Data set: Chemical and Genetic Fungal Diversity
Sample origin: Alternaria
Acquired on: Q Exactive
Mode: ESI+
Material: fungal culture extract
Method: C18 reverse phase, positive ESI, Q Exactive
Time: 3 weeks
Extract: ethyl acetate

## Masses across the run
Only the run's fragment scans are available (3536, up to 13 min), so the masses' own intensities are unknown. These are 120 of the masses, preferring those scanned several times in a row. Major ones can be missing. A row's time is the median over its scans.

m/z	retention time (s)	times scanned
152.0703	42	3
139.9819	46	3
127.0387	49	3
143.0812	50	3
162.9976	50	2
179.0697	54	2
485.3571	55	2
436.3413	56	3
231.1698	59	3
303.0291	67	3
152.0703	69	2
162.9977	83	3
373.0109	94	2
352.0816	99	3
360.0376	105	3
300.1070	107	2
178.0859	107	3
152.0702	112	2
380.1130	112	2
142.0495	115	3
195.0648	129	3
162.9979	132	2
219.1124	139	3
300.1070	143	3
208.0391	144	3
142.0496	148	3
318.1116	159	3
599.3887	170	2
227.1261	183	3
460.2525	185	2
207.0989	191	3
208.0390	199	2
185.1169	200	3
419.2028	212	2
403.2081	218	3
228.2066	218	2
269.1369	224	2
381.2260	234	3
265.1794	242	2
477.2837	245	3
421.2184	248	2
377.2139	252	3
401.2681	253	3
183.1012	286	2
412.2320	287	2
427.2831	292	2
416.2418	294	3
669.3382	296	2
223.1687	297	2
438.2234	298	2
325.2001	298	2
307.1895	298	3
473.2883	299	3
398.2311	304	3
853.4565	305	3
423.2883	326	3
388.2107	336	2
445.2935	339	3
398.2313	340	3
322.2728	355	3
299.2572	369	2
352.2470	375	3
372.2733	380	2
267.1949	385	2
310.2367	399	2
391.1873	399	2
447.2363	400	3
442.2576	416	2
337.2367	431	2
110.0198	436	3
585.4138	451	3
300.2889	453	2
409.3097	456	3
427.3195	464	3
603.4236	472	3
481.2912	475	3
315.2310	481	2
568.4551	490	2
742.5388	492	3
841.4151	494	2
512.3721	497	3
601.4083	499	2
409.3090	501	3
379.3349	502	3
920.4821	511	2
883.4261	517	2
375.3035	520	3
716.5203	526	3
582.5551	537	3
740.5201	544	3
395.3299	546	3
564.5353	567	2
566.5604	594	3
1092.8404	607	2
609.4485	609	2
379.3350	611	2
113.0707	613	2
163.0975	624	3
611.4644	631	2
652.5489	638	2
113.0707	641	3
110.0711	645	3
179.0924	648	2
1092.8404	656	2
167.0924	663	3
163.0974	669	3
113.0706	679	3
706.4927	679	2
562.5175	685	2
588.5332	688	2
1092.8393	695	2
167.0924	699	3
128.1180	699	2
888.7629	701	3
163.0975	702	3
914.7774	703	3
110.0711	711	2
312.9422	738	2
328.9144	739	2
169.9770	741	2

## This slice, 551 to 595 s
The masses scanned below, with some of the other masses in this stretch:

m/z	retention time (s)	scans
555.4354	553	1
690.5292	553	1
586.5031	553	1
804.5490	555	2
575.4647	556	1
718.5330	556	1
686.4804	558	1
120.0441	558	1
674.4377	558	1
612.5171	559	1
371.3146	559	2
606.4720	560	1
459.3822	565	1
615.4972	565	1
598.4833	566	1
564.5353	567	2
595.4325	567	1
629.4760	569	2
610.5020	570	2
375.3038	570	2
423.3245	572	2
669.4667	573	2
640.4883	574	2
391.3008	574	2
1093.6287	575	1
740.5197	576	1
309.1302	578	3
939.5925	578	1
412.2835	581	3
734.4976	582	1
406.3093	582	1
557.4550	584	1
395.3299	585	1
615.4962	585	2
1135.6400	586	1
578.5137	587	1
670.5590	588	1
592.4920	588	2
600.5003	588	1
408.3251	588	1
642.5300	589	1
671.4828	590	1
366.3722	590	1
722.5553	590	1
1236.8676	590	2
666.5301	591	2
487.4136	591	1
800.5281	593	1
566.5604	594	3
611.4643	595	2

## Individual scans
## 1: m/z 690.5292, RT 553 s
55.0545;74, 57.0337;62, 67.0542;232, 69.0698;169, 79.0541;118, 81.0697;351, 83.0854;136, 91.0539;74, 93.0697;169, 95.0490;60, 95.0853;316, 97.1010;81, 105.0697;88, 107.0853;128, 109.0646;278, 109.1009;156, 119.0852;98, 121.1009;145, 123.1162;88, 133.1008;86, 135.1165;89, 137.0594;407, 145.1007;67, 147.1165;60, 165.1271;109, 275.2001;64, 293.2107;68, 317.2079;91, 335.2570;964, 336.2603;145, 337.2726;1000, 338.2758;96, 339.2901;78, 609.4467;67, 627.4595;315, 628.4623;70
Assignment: Best ion formula, uncertain: C41H72NO7+. (p = 0.83).
Annotated peaks:
- 55.0545 = C4H7+
- 57.0337 = C3H5O+
- 67.0542 = C5H7+
- 69.0698 = C5H9+
- 79.0541 = C6H7+
- 81.0697 = C6H9+
- 83.0854 = C6H11+
- 91.0539 = C7H7+
- 93.0697 = C7H9+
- 95.0490 = C6H7O+
- 95.0853 = C7H11+
- 97.1010 = C7H13+
- 105.0697 = C8H9+
- 107.0853 = C8H11+
- 109.0646 = C7H9O+
- 109.1009 = C8H13+
- 119.0852 = C9H11+
- 123.1162 = C9H15+
- 135.1165 = C10H15+
- 137.0594 = C8H9O2+
- 145.1007 = C11H13+
- 147.1165 = C11H15+
- 165.1271 = C11H17O+
- 275.2001 = C18H27O2+
- 293.2107 = C18H29O3+
- 335.2570 = C21H35O3+
- 337.2726 = C21H37O3+
- 627.4595 = C39H63O6+

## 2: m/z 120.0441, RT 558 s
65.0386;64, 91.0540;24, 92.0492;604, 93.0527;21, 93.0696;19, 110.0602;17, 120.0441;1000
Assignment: Composition C7H6NO+; not identified further. (p = 1.00).
Annotated peaks:
- 65.0386 = C5H5+ (loss of C2HNO)
- 92.0492 = C6H6N+ (loss of CO)
- 120.0441 = precursor

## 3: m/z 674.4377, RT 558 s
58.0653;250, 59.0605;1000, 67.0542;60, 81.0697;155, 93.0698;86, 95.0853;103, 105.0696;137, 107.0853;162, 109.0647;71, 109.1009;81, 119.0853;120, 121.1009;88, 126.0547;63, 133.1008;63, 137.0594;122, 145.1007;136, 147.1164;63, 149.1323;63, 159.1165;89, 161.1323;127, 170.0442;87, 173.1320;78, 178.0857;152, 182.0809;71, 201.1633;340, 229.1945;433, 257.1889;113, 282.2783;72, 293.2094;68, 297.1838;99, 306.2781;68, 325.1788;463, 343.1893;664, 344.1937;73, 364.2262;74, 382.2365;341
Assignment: Small ions: 173.1320 C13H17+, 170.0442 C7H8NO4+, 161.1323 C12H17+, 159.1165 C12H15+, 149.1323 C11H17+, 147.1164 C11H15+, 145.1007 C11H13+, 137.0594 C8H9O2+, 126.0547 C6H8NO2+, 119.0853 C9H11+, 109.1009 C8H13+, 109.0647 C7H9O+, 107.0853 C8H11+, 105.0696 C8H9+, 95.0853 C7H11+, 93.0698 C7H9+, 81.0697 C6H9+, 67.0542 C5H7+, 59.0605 C2H7N2+, 58.0653 C3H8N+.

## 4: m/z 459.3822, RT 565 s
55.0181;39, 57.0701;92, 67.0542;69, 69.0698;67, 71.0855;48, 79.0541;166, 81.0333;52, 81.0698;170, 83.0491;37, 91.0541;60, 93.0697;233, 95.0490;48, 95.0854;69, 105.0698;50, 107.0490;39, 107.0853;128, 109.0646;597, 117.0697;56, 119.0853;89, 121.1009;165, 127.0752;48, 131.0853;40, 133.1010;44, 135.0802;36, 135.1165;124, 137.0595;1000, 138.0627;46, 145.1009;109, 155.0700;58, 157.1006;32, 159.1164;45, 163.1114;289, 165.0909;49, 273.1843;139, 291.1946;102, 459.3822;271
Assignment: Composition C30H51O3+; not identified further. (p = 0.94).
Annotated peaks:
- 57.0701 = C4H9+
- 67.0542 = C5H7+
- 69.0698 = C5H9+
- 71.0855 = C5H11+
- 79.0541 = C6H7+
- 81.0333 = C5H5O+
- 81.0698 = C6H9+
- 91.0541 = C7H7+
- 93.0697 = C7H9+
- 95.0490 = C6H7O+
- 95.0854 = C7H11+
- 105.0698 = C8H9+
- 107.0853 = C8H11+
- 109.0646 = C7H9O+
- 117.0697 = C9H9+
- 119.0853 = C9H11+
- 127.0752 = C7H11O2+
- 131.0853 = C10H11+
- 135.1165 = C10H15+
- 137.0595 = C8H9O2+
- 145.1009 = C11H13+
- 155.0700 = C8H11O3+
- 159.1164 = C12H15+
- 163.1114 = C11H15O+
- 165.0909 = C10H13O2+
- 273.1843 = C18H25O2+
- 291.1946 = C18H27O3+
- 459.3822 = precursor

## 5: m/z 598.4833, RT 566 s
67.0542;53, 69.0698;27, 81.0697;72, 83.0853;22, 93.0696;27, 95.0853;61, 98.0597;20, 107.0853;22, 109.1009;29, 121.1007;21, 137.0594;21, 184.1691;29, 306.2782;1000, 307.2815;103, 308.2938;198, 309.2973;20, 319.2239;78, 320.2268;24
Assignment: Small ions: 95.0853 C7H11+, 81.0697 C6H9+, 67.0542 C5H7+. Ranked ion formulas (unconfirmed): C38H64NO4+ 0.09.

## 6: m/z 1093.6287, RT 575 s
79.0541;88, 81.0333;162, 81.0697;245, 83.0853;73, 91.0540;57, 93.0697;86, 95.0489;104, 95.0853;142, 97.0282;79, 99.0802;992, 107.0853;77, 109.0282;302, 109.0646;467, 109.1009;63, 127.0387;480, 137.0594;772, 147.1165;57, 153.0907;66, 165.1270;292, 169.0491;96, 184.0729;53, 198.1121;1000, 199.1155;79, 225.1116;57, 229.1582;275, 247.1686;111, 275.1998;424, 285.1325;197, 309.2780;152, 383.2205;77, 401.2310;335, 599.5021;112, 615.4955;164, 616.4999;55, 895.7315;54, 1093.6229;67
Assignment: Small ions: 169.0491 C8H9O4+, 165.1270 C11H17O+, 153.0907 C9H13O2+, 147.1165 C11H15+, 137.0594 C8H9O2+, 127.0387 C6H7O3+, 109.1009 C8H13+, 109.0646 C7H9O+, 109.0282 C6H5O2+, 107.0853 C8H11+, 99.0802 C6H11O+, 97.0282 C5H5O2+, 95.0853 C7H11+, 95.0489 C6H7O+, 93.0697 C7H9+, 91.0540 C7H7+, 83.0853 C6H11+, 81.0697 C6H9+, 81.0333 C5H5O+, 79.0541 C6H7+.

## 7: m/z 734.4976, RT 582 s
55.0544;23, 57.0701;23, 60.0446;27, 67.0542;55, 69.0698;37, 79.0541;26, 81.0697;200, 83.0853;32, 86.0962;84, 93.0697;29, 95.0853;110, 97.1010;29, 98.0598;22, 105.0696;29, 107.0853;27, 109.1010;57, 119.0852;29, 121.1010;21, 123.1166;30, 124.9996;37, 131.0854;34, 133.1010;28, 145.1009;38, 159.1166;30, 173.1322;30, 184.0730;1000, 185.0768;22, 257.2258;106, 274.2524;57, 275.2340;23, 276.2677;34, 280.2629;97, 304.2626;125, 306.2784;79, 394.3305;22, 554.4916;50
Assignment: Ranked ion formulas (unconfirmed): C45H68NO7+ 0.62. The first would be C45H67NO7 as [M+H]+. Assuming C45H68NO7+: peaks explained: 554.4916 C37H64NO2+, 306.2784 C20H36NO+, 304.2626 C20H34NO+, 280.2629 C18H34NO+, 274.2524 C19H32N+, 257.2258 C19H29+, 109.1010 C8H13+, 95.0853 C7H11+, 86.0962 C5H12N+, 81.0697 C6H9+, 67.0542 C5H7+.

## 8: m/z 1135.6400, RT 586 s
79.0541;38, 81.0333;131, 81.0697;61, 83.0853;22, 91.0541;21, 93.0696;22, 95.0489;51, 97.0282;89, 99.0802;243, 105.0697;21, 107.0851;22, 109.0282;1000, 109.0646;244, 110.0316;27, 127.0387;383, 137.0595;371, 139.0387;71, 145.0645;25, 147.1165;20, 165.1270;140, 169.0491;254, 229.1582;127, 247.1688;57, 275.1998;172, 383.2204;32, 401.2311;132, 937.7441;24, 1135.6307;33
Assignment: Small ions: 169.0491 C8H9O4+, 165.1270 C11H17O+, 139.0387 C7H7O3+, 137.0595 C8H9O2+, 127.0387 C6H7O3+, 109.0646 C7H9O+, 109.0282 C6H5O2+, 99.0802 C6H11O+, 97.0282 C5H5O2+, 95.0489 C6H7O+, 81.0697 C6H9+, 81.0333 C5H5O+.

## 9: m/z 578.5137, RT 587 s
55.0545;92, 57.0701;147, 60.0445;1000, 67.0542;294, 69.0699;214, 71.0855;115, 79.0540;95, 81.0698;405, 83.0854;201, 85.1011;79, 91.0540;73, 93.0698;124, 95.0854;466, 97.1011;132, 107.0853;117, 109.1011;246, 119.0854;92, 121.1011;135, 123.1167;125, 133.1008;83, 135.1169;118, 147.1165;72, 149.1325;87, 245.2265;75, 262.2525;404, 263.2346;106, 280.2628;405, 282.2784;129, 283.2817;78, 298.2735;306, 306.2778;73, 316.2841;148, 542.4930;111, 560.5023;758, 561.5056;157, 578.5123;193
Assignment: Best ion formula, uncertain: C36H68NO4+. (p = 0.78).
Annotated peaks:
- 55.0545 = C4H7+
- 57.0701 = C4H9+
- 60.0445 = C2H6NO+
- 67.0542 = C5H7+
- 69.0699 = C5H9+
- 71.0855 = C5H11+
- 79.0540 = C6H7+
- 81.0698 = C6H9+
- 83.0854 = C6H11+
- 85.1011 = C6H13+
- 91.0540 = C7H7+
- 93.0698 = C7H9+
- 95.0854 = C7H11+
- 97.1011 = C7H13+
- 107.0853 = C8H11+
- 109.1011 = C8H13+
- 119.0854 = C9H11+
- 123.1167 = C9H15+
- 135.1169 = C10H15+
- 147.1165 = C11H15+
- 149.1325 = C11H17+
- 245.2265 = C18H29+
- 262.2525 = C18H32N+
- 280.2628 = C18H34NO+
- 282.2784 = C18H36NO+
- 298.2735 = C18H36NO2+
- 306.2778 = C20H36NO+
- 316.2841 = C18H38NO3+
- 542.4930 = C36H64NO2+ (loss of 2 H2O)
- 560.5023 = C36H66NO3+ (loss of H2O)
- 578.5123 = precursor

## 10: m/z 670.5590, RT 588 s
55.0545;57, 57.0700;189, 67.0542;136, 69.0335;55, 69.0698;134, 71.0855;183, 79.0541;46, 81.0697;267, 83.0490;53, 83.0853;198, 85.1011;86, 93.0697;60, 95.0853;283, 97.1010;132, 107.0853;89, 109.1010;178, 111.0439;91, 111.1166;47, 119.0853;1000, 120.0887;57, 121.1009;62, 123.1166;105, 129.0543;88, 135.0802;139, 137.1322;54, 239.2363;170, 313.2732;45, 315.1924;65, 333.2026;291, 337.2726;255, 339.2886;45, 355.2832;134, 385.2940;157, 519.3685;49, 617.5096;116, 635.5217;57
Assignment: C39H76NO7+; most likely C39H72O7 as [M+NH4]+. No structure assigned. (p = 0.97).
Annotated peaks:
- 55.0545 = C4H7+
- 57.0700 = C4H9+
- 67.0542 = C5H7+
- 69.0335 = C4H5O+
- 69.0698 = C5H9+
- 71.0855 = C5H11+
- 79.0541 = C6H7+
- 81.0697 = C6H9+
- 83.0490 = C5H7O+
- 83.0853 = C6H11+
- 85.1011 = C6H13+
- 93.0697 = C7H9+
- 95.0853 = C7H11+
- 97.1010 = C7H13+
- 107.0853 = C8H11+
- 109.1010 = C8H13+
- 111.0439 = C6H7O2+
- 111.1166 = C8H15+
- 119.0853 = C9H11+
- 123.1166 = C9H15+
- 129.0543 = C6H9O3+
- 135.0802 = C9H11O+
- 137.1322 = C10H17+
- 239.2363 = C16H31O+
- 313.2732 = C19H37O3+
- 337.2726 = C21H37O3+
- 339.2886 = C21H39O3+
- 355.2832 = C21H39O4+
- 385.2940 = C22H41O5+
- 635.5217 = C39H71O6+ (loss of H2O + NH3)

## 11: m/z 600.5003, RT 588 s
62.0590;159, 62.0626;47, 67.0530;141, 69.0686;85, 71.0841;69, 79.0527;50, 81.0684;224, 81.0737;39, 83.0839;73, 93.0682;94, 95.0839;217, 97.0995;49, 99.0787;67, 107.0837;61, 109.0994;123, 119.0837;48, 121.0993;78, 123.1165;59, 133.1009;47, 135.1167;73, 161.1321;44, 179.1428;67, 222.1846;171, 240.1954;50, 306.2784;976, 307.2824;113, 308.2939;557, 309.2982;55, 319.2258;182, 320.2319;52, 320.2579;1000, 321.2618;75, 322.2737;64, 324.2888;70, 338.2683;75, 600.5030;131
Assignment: Small ions: 135.1167 C10H15+, 123.1165 C9H15+.

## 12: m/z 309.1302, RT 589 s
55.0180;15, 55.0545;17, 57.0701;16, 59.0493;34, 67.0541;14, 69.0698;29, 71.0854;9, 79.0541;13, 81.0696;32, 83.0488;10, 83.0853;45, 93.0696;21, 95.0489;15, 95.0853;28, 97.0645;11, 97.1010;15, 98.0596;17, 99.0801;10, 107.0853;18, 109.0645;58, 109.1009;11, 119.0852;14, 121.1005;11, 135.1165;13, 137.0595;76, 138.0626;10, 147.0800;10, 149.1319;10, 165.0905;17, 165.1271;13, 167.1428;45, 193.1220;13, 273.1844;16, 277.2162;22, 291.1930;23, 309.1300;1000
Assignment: Best ion formula, uncertain: C14H22NaO6+. (p = 0.56).
Annotated peaks:
- 55.0180 = C3H3O+
- 55.0545 = C4H7+
- 57.0701 = C4H9+
- 59.0493 = C3H7O+
- 67.0541 = C5H7+
- 69.0698 = C5H9+
- 71.0854 = C5H11+
- 79.0541 = C6H7+
- 81.0696 = C6H9+
- 83.0488 = C5H7O+
- 83.0853 = C6H11+
- 93.0696 = C7H9+
- 95.0489 = C6H7O+
- 95.0853 = C7H11+
- 97.0645 = C6H9O+
- 97.1010 = C7H13+
- 99.0801 = C6H11O+
- 107.0853 = C8H11+
- 109.0645 = C7H9O+
- 109.1009 = C8H13+
- 119.0852 = C9H11+
- 135.1165 = C10H15+
- 137.0595 = C8H9O2+
- 147.0800 = C10H11O+
- 149.1319 = C11H17+
- 165.0905 = C10H13O2+
- 165.1271 = C11H17O+
- 167.1428 = C11H19O+
- 193.1220 = C12H17O2+
- 309.1300 = precursor

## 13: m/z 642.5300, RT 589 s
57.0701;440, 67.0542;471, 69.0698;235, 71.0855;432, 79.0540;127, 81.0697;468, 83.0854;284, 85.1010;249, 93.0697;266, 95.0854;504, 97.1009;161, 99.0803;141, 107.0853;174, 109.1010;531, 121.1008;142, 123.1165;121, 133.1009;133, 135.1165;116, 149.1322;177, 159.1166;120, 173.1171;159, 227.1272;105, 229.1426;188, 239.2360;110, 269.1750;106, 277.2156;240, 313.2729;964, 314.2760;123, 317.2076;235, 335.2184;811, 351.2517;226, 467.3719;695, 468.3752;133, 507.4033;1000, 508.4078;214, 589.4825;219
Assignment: Best ion formula, uncertain: C37H72NO7+. A better scan would help confirm this. (p = 0.74).
Annotated peaks:
- 57.0701 = C4H9+
- 67.0542 = C5H7+
- 69.0698 = C5H9+
- 71.0855 = C5H11+
- 79.0540 = C6H7+
- 81.0697 = C6H9+
- 83.0854 = C6H11+
- 85.1010 = C6H13+
- 93.0697 = C7H9+
- 95.0854 = C7H11+
- 97.1009 = C7H13+
- 99.0803 = C6H11O+
- 107.0853 = C8H11+
- 109.1010 = C8H13+
- 123.1165 = C9H15+
- 135.1165 = C10H15+
- 149.1322 = C11H17+
- 159.1166 = C12H15+
- 173.1171 = C9H17O3+
- 227.1272 = C12H19O4+
- 229.1426 = C12H21O4+
- 239.2360 = C16H31O+
- 269.1750 = C15H25O4+
- 277.2156 = C18H29O2+
- 313.2729 = C19H37O3+
- 351.2517 = C21H35O4+
- 467.3719 = C28H51O5+
- 589.4825 = C37H65O5+ (loss of 2 H2O + NH3)

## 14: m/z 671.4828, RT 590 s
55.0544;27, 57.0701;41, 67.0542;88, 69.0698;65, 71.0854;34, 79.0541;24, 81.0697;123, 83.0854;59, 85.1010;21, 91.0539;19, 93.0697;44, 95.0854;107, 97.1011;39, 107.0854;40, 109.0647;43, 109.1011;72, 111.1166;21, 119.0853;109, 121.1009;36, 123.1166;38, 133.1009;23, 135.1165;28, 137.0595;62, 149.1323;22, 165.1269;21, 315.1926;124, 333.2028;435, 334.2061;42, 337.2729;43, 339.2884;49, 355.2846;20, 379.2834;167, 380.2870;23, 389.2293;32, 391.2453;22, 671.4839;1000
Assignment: Small ions: 137.0595 C8H9O2+, 135.1165 C10H15+, 123.1166 C9H15+, 119.0853 C9H11+, 109.1011 C8H13+, 109.0647 C7H9O+, 107.0854 C8H11+, 97.1011 C7H13+, 95.0854 C7H11+, 93.0697 C7H9+, 83.0854 C6H11+, 81.0697 C6H9+, 79.0541 C6H7+, 71.0854 C5H11+, 69.0698 C5H9+, 67.0542 C5H7+, 57.0701 C4H9+, 55.0544 C4H7+. Ranked ion formulas (unconfirmed): C39H68NaO7+ 0.13.

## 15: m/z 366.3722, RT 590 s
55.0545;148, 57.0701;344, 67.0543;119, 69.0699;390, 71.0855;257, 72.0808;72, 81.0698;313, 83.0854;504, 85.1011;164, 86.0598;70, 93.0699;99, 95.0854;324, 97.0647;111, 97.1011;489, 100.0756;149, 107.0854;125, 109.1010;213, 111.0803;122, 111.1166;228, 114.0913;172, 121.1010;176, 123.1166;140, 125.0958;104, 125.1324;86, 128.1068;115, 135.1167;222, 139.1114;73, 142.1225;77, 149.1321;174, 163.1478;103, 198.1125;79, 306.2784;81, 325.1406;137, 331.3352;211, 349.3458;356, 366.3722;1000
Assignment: C24H48NO+; most likely C24H47NO as [M+H]+. No structure assigned. (p = 0.95). Class: Fatty Acyls.
Annotated peaks:
- 55.0545 = C4H7+
- 57.0701 = C4H9+
- 67.0543 = C5H7+
- 69.0699 = C5H9+
- 71.0855 = C5H11+
- 72.0808 = C4H10N+
- 81.0698 = C6H9+
- 83.0854 = C6H11+
- 85.1011 = C6H13+
- 86.0598 = C4H8NO+
- 93.0699 = C7H9+
- 95.0854 = C7H11+
- 97.0647 = C6H9O+
- 97.1011 = C7H13+
- 100.0756 = C5H10NO+
- 107.0854 = C8H11+
- 109.1010 = C8H13+
- 111.0803 = C7H11O+
- 111.1166 = C8H15+
- 114.0913 = C6H12NO+
- 123.1166 = C9H15+
- 125.0958 = C8H13O+
- 125.1324 = C9H17+
- 128.1068 = C7H14NO+
- 135.1167 = C10H15+
- 139.1114 = C9H15O+
- 142.1225 = C8H16NO+
- 149.1321 = C11H17+
- 163.1478 = C12H19+
- 331.3352 = C24H43+ (loss of H2O + NH3)
- 349.3458 = C24H45O+ (loss of NH3)
- 366.3722 = precursor

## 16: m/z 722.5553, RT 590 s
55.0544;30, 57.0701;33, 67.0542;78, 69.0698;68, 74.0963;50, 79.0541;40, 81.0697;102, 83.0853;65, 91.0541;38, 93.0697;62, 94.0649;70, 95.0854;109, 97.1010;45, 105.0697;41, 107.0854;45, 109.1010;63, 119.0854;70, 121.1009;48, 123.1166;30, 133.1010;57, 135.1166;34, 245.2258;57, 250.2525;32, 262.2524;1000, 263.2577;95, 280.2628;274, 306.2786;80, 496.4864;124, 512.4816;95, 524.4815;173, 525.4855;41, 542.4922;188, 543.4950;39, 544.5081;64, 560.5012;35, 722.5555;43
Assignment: Tentatively the lipid HexCer 36:4;O2 (C42H75NO8, [M+H]+). (p = 0.55).
Annotated peaks:
- 67.0542 = C5H7+
- 69.0698 = C5H9+
- 74.0963 = C4H12N+
- 79.0541 = C6H7+
- 81.0697 = C6H9+
- 83.0853 = C6H11+
- 93.0697 = C7H9+
- 94.0649 = C6H8N+
- 95.0854 = C7H11+
- 97.1010 = C7H13+
- 105.0697 = C8H9+
- 107.0854 = C8H11+
- 109.1010 = C8H13+
- 119.0854 = C9H11+
- 245.2258 = C18H29+
- 262.2524 = C18H32N+
- 280.2628 = C18H34NO+
- 306.2786 = C20H36NO+
- 496.4864 = C35H62N+
- 512.4816 = C35H62NO+
- 524.4815 = C36H62NO+
- 542.4922 = C36H64NO2+
- 544.5081 = C36H66NO2+
- 722.5555 = precursor

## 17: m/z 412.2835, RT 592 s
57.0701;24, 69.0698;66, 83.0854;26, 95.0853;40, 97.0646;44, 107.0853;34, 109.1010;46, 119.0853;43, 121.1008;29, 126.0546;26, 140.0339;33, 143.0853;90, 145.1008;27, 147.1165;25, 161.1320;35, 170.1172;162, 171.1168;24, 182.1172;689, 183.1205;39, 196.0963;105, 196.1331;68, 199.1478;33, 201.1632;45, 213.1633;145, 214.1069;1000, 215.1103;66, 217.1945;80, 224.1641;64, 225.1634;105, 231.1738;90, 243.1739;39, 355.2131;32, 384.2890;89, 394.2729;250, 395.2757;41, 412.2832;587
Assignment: Composition C26H38NO3+; not identified further. (p = 0.99). Class: Prenol lipids.
Annotated peaks:
- 69.0698 = C5H9+
- 95.0853 = C7H11+
- 97.0646 = C6H9O+
- 109.1010 = C8H13+
- 119.0853 = C9H11+
- 143.0853 = C11H11+
- 170.1172 = C9H16NO2+
- 182.1172 = C10H16NO2+
- 196.0963 = C10H14NO3+
- 196.1331 = C11H18NO2+
- 201.1632 = C15H21+
- 213.1633 = C16H21+
- 217.1945 = C16H25+
- 224.1641 = C13H22NO2+
- 225.1634 = C17H21+
- 231.1738 = C16H23O+
- 384.2890 = C25H38NO2+ (loss of CO)
- 394.2729 = C26H36NO2+ (loss of H2O)
- 412.2832 = precursor

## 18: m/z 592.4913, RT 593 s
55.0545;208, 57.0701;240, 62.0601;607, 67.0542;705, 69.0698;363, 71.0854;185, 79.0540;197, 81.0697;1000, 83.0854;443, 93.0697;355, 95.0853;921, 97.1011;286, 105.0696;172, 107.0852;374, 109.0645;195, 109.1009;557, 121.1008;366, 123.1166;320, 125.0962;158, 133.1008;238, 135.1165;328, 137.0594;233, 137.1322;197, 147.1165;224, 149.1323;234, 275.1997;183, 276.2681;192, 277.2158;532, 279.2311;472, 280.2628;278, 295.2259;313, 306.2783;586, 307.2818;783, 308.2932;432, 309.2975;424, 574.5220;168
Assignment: Best ion formula, uncertain: C36H66NO5+. A better scan would help confirm this. (p = 0.76).
Annotated peaks:
- 55.0545 = C4H7+
- 57.0701 = C4H9+
- 67.0542 = C5H7+
- 69.0698 = C5H9+
- 71.0854 = C5H11+
- 79.0540 = C6H7+
- 81.0697 = C6H9+
- 83.0854 = C6H11+
- 93.0697 = C7H9+
- 95.0853 = C7H11+
- 97.1011 = C7H13+
- 105.0696 = C8H9+
- 107.0852 = C8H11+
- 109.0645 = C7H9O+
- 109.1009 = C8H13+
- 123.1166 = C9H15+
- 125.0962 = C8H13O+
- 135.1165 = C10H15+
- 137.0594 = C8H9O2+
- 137.1322 = C10H17+
- 147.1165 = C11H15+
- 149.1323 = C11H17+
- 275.1997 = C18H27O2+
- 276.2681 = C19H34N+
- 277.2158 = C18H29O2+
- 279.2311 = C18H31O2+
- 280.2628 = C18H34NO+
- 295.2259 = C18H31O3+
- 306.2783 = C20H36NO+
- 308.2932 = C20H38NO+

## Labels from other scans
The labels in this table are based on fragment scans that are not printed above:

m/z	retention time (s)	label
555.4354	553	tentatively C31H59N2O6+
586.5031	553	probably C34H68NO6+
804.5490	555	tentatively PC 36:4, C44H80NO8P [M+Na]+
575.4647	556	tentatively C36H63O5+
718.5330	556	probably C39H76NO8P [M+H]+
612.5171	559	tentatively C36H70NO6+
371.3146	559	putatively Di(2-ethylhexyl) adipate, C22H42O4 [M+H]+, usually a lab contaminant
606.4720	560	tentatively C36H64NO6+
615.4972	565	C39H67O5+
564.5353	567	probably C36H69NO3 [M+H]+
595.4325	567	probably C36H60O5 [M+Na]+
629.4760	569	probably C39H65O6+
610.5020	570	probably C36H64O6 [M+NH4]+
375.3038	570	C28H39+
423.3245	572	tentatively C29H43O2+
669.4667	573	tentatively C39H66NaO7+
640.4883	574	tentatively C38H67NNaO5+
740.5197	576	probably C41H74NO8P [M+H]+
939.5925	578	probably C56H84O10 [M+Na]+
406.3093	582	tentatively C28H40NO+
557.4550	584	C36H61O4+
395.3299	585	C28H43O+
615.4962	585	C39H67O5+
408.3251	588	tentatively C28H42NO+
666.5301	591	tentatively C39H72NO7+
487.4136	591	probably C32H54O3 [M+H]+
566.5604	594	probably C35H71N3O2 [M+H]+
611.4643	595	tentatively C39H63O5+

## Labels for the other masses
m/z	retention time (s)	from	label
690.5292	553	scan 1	tentatively C41H72NO7+
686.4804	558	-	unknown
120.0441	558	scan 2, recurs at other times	C7H6NO+ (perhaps background, or a peak's tail)
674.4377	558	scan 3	unknown
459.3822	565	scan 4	C30H51O3+
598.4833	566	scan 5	unknown
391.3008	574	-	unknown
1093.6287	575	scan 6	unknown
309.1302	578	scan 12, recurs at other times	tentatively C14H22NaO6+ (perhaps background, or a peak's tail)
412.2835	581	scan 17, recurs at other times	C26H38NO3+ (perhaps background, or a peak's tail)
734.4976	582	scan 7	unknown
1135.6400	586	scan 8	unknown
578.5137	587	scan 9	tentatively C36H68NO4+
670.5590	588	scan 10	probably C39H72O7 [M+NH4]+
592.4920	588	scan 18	tentatively C36H66NO5+
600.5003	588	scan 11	unknown
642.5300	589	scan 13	tentatively C37H72NO7+
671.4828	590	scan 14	unknown
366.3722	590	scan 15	probably C24H47NO [M+H]+
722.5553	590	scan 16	tentatively HexCer 36:4;O2, C42H75NO8 [M+H]+
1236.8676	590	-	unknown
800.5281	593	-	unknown